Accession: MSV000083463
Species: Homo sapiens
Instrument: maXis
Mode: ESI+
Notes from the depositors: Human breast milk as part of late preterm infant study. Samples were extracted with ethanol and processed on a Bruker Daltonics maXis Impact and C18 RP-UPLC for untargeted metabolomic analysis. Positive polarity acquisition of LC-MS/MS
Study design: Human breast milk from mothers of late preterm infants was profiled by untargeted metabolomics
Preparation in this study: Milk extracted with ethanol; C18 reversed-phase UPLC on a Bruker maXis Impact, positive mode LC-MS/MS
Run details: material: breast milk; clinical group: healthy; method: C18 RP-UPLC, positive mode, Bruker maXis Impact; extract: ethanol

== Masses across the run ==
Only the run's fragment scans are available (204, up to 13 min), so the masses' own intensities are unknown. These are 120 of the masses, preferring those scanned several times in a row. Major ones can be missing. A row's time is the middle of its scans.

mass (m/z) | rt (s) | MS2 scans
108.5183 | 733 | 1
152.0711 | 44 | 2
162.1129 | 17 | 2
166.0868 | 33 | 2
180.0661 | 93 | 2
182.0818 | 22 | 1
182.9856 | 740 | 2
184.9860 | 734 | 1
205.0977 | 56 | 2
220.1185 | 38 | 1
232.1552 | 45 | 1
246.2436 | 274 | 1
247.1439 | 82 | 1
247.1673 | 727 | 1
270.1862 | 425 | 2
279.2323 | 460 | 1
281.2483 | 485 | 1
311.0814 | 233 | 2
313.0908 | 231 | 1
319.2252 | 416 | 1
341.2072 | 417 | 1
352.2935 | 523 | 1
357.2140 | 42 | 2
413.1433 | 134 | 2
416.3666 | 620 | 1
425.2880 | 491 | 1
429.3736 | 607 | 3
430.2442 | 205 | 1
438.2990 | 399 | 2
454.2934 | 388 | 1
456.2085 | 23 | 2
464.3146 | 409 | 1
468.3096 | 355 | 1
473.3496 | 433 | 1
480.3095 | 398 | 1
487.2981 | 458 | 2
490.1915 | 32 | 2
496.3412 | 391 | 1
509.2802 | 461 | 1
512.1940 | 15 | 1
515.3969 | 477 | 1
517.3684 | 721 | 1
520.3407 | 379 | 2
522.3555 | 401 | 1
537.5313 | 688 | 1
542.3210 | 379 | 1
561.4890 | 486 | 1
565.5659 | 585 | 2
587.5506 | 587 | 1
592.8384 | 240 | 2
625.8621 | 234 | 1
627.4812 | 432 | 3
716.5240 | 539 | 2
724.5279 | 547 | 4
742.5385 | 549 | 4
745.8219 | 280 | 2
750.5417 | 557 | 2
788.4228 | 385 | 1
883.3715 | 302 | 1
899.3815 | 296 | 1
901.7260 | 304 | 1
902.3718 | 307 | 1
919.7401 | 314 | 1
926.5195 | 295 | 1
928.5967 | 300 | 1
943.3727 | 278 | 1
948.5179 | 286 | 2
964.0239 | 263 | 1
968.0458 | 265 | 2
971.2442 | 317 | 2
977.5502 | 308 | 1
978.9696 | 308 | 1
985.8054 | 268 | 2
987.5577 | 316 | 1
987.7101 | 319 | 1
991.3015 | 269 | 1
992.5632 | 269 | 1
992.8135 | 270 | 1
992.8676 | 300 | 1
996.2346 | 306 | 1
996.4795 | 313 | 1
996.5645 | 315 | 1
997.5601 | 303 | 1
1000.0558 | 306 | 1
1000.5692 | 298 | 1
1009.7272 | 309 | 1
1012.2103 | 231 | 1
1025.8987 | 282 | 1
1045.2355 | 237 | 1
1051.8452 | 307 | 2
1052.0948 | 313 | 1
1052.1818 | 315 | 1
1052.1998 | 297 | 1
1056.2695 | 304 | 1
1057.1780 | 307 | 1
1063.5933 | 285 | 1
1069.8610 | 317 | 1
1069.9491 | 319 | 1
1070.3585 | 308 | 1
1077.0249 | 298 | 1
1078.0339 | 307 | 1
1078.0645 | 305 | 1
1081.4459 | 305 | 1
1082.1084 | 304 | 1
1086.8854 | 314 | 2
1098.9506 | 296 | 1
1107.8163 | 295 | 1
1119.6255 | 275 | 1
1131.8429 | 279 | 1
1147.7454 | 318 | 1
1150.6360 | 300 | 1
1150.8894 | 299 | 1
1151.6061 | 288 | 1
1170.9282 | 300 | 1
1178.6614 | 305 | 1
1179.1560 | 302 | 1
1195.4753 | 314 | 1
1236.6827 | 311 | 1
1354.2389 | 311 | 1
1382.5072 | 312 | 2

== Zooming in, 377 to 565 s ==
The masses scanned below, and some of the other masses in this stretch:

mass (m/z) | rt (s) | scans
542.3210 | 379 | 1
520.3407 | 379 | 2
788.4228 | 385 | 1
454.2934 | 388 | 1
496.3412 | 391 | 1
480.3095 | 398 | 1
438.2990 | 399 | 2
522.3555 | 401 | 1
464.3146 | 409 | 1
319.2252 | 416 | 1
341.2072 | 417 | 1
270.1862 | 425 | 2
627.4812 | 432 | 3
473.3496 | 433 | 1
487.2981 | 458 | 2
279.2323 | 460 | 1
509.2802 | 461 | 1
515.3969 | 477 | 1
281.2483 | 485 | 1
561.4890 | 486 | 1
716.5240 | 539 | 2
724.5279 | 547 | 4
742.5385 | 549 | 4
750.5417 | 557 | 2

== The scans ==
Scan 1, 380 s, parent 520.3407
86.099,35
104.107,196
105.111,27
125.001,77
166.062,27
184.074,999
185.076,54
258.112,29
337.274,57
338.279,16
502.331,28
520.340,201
Lipid: LPC 18:2 (C26H50NO7P, [M+H]+).
Peaks:
m/z 520.340 C26H51NO7P+ precursor
m/z 337.274 C21H37O3+
m/z 184.074 C5H15NO4P+
m/z 125.001 C2H6O4P+
m/z 104.107 C5H14NO+

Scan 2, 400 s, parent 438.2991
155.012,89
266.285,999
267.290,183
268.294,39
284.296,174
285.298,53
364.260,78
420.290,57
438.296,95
Ion C21H45NO6P+, likely [M+H]+ of C21H44NO6P; structure open. Class: Glycerophospholipids.
Peaks:
m/z 438.296 C21H45NO6P+ precursor
m/z 284.296 C18H38NO+
m/z 266.285 C18H36N+

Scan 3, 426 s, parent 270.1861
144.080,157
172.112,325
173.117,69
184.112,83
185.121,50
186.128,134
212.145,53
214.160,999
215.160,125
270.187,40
Ion C18H24NO+, likely [M+H]+ of C18H23NO; structure open.
Peaks:
m/z 270.187 C18H24NO+ precursor
m/z 214.160 C15H20N+
m/z 212.145 C15H18N+
m/z 186.128 C13H16N+
m/z 184.112 C13H14N+
m/z 172.112 C12H14N+
m/z 144.080 C10H10N+

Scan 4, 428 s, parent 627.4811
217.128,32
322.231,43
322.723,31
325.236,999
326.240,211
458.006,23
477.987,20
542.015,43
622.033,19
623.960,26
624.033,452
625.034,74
The ion is C34H68NaO8+.
Peaks:
m/z 325.236 C17H34NaO4+

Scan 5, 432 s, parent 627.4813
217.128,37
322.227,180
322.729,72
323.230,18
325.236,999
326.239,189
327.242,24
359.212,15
The ion is C34H68NaO8+.
Peaks:
m/z 325.236 C17H34NaO4+

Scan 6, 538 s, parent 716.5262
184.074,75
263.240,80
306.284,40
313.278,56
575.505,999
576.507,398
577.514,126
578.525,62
The ion is C39H75NO8P+.
Peaks:
m/z 575.505 C37H67O4+
m/z 184.074 C5H15NO4P+

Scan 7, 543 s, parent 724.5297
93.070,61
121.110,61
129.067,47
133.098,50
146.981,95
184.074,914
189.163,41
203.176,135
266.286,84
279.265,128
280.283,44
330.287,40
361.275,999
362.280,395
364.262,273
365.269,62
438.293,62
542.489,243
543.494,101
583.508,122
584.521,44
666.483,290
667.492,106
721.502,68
The ion is C41H75NO7P+.
Peaks:
m/z 583.508 C39H67O3+
m/z 365.269 C22H37O4+
m/z 364.262 C18H39NO4P+
m/z 361.275 C23H37O3+
m/z 189.163 C14H21+
m/z 184.074 C5H15NO4P+
m/z 93.070 C7H9+

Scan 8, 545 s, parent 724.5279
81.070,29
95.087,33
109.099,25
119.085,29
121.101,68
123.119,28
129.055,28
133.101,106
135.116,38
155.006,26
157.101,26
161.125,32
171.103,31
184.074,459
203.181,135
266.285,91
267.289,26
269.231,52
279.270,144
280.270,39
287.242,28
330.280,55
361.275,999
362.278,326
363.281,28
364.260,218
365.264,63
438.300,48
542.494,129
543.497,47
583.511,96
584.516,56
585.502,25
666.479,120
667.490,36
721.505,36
The ion is C41H75NO7P+.
Peaks:
m/z 584.516 C35H71NO3P+
m/z 583.511 C39H67O3+
m/z 542.494 C36H64NO2+
m/z 438.300 C21H45NO6P+
m/z 364.260 C18H39NO4P+
m/z 361.275 C23H37O3+
m/z 330.280 C22H36NO+
m/z 279.270 C19H35O+
m/z 266.285 C18H36N+
m/z 184.074 C5H15NO4P+
m/z 133.101 C10H13+
m/z 121.101 C9H13+

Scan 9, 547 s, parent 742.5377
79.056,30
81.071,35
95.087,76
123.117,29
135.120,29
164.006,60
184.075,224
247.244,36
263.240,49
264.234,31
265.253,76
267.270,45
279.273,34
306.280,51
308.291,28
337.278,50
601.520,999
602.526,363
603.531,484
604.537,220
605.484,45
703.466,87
The ion is C41H77NO8P+.
Peaks:
m/z 601.520 C39H69O4+
m/z 306.280 C20H36NO+
m/z 265.253 C18H33O+
m/z 95.087 C7H11+

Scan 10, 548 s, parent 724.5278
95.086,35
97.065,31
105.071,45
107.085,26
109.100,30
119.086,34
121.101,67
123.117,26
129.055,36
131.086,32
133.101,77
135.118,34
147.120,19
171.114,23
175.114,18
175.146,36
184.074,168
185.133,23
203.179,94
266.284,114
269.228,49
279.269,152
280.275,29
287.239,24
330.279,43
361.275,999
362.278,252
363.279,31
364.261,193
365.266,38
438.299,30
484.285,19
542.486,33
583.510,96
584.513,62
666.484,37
The ion is C41H75NO7P+.
Peaks:
m/z 583.510 C39H67O3+
m/z 364.261 C18H39NO4P+
m/z 361.275 C23H37O3+
m/z 330.279 C22H36NO+
m/z 279.269 C19H35O+
m/z 266.284 C18H36N+
m/z 203.179 C15H23+
m/z 184.074 C5H15NO4P+
m/z 133.101 C10H13+
m/z 121.101 C9H13+

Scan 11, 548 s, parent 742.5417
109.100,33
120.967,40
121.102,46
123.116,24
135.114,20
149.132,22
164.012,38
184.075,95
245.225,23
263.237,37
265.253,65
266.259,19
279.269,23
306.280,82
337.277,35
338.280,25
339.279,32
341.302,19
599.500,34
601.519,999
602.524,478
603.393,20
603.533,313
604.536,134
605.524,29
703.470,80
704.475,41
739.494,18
The ion is C41H77NO8P+. Class: Glycerophospholipids.
Peaks:
m/z 601.519 C39H69O4+
m/z 306.280 C20H36NO+
m/z 265.253 C18H33O+
m/z 184.075 C12H10NO+
m/z 121.102 C9H13+

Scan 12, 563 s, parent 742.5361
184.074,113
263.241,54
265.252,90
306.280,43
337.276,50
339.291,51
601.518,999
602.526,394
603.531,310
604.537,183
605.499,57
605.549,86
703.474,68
The ion is C41H77NO8P+. Class: Glycerophospholipids.
Peaks:
m/z 605.549 C39H73O4+
m/z 602.526 C39H70O4+•
m/z 601.518 C39H69O4+
m/z 339.291 C21H39O3+
m/z 337.276 C21H37O3+
m/z 306.280 C20H36NO+
m/z 265.252 C18H33O+
m/z 184.074 C5H15NO4P+

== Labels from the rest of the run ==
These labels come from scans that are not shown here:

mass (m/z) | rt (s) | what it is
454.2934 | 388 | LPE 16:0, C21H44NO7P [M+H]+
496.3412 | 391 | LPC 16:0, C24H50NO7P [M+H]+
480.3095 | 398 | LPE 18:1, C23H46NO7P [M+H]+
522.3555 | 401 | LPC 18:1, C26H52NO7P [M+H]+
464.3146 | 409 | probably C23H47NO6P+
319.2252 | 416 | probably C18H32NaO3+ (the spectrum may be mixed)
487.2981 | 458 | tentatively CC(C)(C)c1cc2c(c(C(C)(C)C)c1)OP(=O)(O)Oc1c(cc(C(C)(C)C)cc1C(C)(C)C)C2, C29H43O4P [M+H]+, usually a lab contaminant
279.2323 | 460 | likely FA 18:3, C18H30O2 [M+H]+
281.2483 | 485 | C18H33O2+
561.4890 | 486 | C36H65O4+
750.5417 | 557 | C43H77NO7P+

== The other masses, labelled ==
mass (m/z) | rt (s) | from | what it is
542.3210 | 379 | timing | probably [M+Na]+ of the molecule that gives 520.3407 (LPC 18:2)
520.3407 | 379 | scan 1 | LPC 18:2, C26H50NO7P [M+H]+
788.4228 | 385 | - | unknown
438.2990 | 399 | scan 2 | probably C21H44NO6P [M+H]+
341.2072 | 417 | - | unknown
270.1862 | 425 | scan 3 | probably C18H23NO [M+H]+
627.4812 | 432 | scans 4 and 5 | C34H68NaO8+
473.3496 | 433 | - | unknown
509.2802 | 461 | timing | probably [M+Na]+ of the molecule that gives 487.2981 (C29H43O4P), usually a lab contaminant
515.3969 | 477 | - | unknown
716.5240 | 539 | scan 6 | C39H75NO8P+
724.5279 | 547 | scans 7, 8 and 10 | C41H75NO7P+
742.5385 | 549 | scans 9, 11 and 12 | C41H77NO8P+

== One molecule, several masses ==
- At 379 s, 2 masses probably come from one molecule, LPC 18:2 (C26H50NO7P): 520.3407 [M+H]+ and 542.3210 [M+Na]+.
- At 458 s, 2 masses probably come from one molecule, tentatively CC(C)(C)c1cc2c(c(C(C)(C)C)c1)OP(=O)(O)Oc1c(cc(C(C)(C)C)cc1C(C)(C)C)C2 (C29H43O4P), usually a lab contaminant: 487.2981 [M+H]+ and 509.2802 [M+Na]+.